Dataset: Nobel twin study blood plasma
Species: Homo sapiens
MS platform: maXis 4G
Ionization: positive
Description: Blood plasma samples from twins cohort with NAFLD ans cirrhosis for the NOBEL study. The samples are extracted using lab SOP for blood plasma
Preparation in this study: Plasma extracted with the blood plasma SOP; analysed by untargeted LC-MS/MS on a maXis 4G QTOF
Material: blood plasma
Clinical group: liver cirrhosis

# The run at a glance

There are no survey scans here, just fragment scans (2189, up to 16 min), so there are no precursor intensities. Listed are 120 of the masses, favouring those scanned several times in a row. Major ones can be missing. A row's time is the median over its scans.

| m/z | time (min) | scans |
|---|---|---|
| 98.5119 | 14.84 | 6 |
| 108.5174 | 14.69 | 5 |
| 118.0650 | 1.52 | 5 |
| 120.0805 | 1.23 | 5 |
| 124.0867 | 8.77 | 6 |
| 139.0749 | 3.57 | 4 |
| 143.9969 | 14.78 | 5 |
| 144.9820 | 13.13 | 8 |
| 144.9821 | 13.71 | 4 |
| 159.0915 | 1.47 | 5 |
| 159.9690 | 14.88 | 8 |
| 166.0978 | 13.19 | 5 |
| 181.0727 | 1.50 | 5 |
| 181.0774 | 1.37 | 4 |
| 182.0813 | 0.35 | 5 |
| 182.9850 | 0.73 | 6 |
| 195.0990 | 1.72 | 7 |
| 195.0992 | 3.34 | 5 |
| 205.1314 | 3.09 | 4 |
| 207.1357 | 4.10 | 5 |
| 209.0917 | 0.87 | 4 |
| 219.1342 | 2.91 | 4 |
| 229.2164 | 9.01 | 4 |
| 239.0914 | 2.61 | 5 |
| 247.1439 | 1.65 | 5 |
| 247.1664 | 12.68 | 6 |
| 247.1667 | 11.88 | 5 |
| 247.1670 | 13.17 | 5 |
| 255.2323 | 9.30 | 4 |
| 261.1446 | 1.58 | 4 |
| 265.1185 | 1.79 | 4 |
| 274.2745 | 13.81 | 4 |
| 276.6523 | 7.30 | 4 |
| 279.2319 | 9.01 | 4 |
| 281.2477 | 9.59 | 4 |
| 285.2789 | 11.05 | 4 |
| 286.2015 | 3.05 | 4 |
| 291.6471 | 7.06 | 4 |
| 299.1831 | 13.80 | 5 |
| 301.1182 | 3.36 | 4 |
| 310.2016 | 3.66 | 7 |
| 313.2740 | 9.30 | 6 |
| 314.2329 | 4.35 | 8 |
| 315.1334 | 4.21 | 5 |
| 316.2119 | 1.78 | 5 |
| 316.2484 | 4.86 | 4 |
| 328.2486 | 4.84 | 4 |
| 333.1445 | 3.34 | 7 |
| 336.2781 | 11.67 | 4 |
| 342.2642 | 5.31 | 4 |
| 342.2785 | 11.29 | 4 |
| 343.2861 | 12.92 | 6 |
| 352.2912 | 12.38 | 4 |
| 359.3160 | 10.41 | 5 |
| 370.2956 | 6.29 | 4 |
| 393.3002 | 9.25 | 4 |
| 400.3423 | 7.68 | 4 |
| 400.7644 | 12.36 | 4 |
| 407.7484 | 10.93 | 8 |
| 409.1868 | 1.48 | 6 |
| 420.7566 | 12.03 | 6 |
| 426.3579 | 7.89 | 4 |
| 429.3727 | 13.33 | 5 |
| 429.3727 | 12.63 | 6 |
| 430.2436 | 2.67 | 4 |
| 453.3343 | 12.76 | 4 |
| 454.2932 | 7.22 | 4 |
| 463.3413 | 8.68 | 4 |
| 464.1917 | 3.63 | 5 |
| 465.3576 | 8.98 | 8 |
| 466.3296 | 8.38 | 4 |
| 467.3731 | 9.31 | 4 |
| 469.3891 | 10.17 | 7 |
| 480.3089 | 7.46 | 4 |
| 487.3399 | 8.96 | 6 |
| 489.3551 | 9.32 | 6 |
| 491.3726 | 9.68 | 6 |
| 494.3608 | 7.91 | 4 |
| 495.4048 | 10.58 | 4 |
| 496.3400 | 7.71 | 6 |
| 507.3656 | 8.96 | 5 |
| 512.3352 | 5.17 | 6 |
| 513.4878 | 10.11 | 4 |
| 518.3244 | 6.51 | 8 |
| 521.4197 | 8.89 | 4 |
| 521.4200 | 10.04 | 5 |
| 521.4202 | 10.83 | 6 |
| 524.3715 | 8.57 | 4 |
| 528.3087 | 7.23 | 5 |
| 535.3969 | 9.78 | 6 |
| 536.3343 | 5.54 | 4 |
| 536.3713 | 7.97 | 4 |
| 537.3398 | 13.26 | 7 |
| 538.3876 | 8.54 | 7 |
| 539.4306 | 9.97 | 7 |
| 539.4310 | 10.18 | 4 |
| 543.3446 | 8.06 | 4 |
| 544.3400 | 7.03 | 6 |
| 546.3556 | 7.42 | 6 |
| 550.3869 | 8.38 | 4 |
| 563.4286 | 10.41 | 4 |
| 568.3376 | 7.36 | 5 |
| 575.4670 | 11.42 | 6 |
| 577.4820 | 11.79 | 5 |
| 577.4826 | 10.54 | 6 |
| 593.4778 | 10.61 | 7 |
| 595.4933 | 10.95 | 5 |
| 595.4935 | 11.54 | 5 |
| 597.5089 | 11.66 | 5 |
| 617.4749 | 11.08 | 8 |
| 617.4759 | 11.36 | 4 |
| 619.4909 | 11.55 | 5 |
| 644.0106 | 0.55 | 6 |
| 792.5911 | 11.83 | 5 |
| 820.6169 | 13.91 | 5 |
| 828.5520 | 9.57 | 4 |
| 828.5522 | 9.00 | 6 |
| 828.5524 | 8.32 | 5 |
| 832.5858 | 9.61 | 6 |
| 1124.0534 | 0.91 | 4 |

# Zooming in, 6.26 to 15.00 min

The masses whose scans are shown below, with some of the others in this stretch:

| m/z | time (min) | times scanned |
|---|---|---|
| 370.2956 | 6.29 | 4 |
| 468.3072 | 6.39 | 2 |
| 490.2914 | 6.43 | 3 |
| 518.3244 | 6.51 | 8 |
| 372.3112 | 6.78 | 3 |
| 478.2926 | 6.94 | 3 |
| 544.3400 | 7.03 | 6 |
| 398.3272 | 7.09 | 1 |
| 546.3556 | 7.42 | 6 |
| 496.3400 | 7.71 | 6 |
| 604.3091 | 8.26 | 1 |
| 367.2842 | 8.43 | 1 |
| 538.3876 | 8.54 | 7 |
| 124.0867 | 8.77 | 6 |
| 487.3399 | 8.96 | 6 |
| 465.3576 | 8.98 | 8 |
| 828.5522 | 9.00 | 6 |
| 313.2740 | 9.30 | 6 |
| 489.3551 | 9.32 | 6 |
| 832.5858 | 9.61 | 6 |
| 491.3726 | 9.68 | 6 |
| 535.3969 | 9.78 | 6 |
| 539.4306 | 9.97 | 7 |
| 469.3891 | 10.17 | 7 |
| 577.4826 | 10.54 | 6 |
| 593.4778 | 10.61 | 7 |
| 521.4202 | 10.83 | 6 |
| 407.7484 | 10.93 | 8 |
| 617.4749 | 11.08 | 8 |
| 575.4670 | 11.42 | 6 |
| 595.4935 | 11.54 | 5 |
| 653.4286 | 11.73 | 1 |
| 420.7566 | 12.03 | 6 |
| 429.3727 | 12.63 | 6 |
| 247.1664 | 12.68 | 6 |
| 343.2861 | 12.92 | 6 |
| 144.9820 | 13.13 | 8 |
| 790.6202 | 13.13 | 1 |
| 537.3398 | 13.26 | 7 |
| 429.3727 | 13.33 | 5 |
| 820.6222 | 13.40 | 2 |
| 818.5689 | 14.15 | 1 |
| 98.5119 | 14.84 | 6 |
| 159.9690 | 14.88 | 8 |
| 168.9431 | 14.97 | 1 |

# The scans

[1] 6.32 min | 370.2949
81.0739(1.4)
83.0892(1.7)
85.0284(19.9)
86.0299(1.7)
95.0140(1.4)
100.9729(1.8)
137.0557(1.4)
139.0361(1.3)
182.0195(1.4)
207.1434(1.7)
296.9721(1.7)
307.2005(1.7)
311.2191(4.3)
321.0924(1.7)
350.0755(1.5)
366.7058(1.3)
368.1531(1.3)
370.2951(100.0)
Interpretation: Composition C21H40NO4+; not identified further. (p = 0.97)

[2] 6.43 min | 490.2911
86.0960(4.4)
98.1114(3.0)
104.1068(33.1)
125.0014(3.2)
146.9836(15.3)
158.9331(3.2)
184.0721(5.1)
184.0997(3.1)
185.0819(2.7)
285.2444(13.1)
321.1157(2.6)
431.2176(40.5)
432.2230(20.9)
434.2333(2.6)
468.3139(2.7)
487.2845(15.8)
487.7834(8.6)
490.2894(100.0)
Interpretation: Fragments: 431.2176 C19H37NaO7P+, 104.1068 C5H14NO+. [M+Na]+ of LPC 14:0, C22H46NO7P. (p = 0.95)

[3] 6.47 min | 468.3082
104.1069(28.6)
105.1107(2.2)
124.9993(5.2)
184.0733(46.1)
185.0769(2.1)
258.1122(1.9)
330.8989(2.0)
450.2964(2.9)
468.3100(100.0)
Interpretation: Assigned ions: 450.2964 C22H45NO6P+, 184.0733 C5H15NO4P+, 124.9993 C2H6O4P+, 104.1069 C5H14NO+. Fragments are those of a lysophosphatidylcholine. Mass fits LPC 14:0, C22H46NO7P, as [M+H]+.

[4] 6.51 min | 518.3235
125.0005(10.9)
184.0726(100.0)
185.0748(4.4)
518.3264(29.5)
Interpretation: [M+H]+ of LPC 18:3, C26H48NO7P (rule-based lipid annotation).

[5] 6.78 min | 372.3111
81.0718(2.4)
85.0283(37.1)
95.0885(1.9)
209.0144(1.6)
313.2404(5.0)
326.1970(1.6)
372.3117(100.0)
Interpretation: Composition C21H42NO4+; not identified further. (p = 0.98) Class: Fatty Acyls.

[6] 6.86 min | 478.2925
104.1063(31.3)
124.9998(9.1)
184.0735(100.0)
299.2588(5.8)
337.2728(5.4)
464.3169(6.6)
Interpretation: Fragments: 184.0735 C5H15NO4P+, 104.1063 C5H14NO+. Composition C23H45NO7P+; not identified further. (p = 1.00)

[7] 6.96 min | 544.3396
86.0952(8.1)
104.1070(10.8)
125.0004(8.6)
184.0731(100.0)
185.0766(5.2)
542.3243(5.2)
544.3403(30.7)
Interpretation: Peaks explained: 184.0731 C5H15NO4P+, 125.0004 C2H6O4P+, 104.1070 C5H14NO+. Lipid: LPC 20:4 (C28H50NO7P, [M+H]+). The chain is known only by its carbons and double bonds.

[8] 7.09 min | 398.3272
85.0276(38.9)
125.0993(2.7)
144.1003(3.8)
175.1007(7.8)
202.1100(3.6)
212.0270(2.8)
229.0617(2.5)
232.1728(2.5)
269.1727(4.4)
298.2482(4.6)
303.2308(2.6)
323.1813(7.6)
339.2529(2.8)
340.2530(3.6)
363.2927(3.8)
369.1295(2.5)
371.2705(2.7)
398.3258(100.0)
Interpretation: Assigned product ions: 339.2529 C20H35O4+, 303.2308 C20H31O2+, 85.0276 C4H5O2+. [M+H]+ of CAR 16:1, C23H43NO4 (rule-based lipid annotation). Double-bond position and branching are not determined.

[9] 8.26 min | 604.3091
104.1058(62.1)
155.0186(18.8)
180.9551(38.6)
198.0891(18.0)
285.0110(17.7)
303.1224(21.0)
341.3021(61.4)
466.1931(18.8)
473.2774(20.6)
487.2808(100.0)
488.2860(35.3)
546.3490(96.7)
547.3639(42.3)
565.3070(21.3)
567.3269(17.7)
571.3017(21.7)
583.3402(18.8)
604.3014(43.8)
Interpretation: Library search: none. No formula scored well.

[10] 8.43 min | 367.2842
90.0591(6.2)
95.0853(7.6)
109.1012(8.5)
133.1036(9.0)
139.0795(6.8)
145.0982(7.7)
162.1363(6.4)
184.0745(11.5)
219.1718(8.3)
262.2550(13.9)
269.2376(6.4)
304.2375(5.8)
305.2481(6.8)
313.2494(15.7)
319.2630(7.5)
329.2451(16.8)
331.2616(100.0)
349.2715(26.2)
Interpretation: Fragment formulas: 331.2616 C22H35O2+, 319.2630 C21H35O2+, 109.1012 C8H13+, 95.0853 C7H11+. Composition C22H39O4+; not identified further. (p = 0.98)

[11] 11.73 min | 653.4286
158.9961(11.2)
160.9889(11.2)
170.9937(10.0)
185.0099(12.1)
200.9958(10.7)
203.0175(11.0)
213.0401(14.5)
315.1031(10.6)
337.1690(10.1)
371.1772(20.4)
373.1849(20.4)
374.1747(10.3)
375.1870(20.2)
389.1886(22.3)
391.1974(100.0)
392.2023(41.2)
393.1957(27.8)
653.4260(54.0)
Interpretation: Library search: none. No formula scored well.

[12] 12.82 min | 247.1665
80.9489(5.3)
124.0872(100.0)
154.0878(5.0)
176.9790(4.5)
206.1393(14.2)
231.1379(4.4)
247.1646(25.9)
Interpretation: Assigned ions: 206.1393 C10H16N5+, 124.0872 C6H10N3+. Composition C12H19N6+; not identified further. (p = 0.95)

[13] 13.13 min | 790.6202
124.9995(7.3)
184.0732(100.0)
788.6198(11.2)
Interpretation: Tentative composition C44H87NO8P+. What was isolated is the M+2 isotope of that ion. (p = 0.54)

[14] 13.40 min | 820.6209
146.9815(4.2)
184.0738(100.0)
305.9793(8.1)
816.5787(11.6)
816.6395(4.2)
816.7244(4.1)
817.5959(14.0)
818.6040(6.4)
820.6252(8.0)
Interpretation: Likely formula C48H86NO7P ([M+H]+, ion C48H87NO7P+). (p = 0.98) Class: Glycerophospholipids.

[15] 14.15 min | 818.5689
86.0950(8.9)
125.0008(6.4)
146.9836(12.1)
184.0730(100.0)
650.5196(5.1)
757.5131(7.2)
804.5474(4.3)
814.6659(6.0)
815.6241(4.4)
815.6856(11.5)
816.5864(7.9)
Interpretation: Fragments: 757.5131 C45H74O7P+, 184.0730 C5H15NO4P+, 146.9836 C4H4O4P+. Tentative composition C47H81NO8P+.

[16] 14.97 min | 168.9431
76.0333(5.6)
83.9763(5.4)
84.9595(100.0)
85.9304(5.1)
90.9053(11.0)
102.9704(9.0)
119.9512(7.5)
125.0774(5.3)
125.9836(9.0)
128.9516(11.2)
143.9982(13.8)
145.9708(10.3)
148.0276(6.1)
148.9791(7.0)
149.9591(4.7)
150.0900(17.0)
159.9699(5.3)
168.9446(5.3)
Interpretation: Likely inorganic or metal-containing ion. (p = 0.65)

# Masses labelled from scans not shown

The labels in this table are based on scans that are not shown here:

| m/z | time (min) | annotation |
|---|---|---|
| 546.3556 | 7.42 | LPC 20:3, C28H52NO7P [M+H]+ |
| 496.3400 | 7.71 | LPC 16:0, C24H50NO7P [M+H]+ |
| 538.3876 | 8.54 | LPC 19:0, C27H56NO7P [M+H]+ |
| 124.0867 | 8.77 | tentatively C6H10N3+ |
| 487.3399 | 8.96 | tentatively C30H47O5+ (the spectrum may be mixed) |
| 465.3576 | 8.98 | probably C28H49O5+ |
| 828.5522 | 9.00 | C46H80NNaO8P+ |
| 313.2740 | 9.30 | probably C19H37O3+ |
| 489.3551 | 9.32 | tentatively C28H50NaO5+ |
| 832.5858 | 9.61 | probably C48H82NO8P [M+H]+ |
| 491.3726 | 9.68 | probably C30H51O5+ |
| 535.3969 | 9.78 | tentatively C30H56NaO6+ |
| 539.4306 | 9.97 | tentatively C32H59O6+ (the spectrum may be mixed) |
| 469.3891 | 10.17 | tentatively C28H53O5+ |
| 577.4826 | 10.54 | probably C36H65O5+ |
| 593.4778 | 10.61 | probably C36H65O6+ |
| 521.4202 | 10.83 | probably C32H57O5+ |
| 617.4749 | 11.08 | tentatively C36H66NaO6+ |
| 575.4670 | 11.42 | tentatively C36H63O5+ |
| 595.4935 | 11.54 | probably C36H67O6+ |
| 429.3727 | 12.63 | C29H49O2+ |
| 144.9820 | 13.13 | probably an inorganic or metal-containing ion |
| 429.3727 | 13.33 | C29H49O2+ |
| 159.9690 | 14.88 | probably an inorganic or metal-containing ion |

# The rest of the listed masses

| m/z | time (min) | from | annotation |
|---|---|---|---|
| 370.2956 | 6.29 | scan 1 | C21H40NO4+ |
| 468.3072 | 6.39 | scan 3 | LPC 14:0, C22H46NO7P [M+H]+ |
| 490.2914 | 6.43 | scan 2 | LPC 14:0, C22H46NO7P [M+Na]+ |
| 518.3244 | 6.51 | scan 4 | LPC 18:3, C26H48NO7P [M+H]+ |
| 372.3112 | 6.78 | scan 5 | C21H42NO4+ |
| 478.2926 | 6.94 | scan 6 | C23H45NO7P+ |
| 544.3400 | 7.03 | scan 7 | LPC 20:4, C28H50NO7P [M+H]+ |
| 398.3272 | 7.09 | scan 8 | CAR 16:1, C23H43NO4 [M+H]+ |
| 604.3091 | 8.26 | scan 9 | unassigned |
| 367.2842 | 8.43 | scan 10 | C22H39O4+ |
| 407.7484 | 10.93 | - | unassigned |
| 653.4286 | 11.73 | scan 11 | unassigned |
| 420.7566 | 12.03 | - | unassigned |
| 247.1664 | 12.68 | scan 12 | C12H19N6+ |
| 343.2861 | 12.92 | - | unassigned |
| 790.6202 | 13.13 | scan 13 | perhaps an isotope peak of C44H87NO8P+ |
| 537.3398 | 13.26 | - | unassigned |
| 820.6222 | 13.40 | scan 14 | probably C48H86NO7P [M+H]+ |
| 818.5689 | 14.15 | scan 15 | tentatively C47H81NO8P+ |
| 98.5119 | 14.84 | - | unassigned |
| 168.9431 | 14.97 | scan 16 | probably an inorganic or metal-containing ion |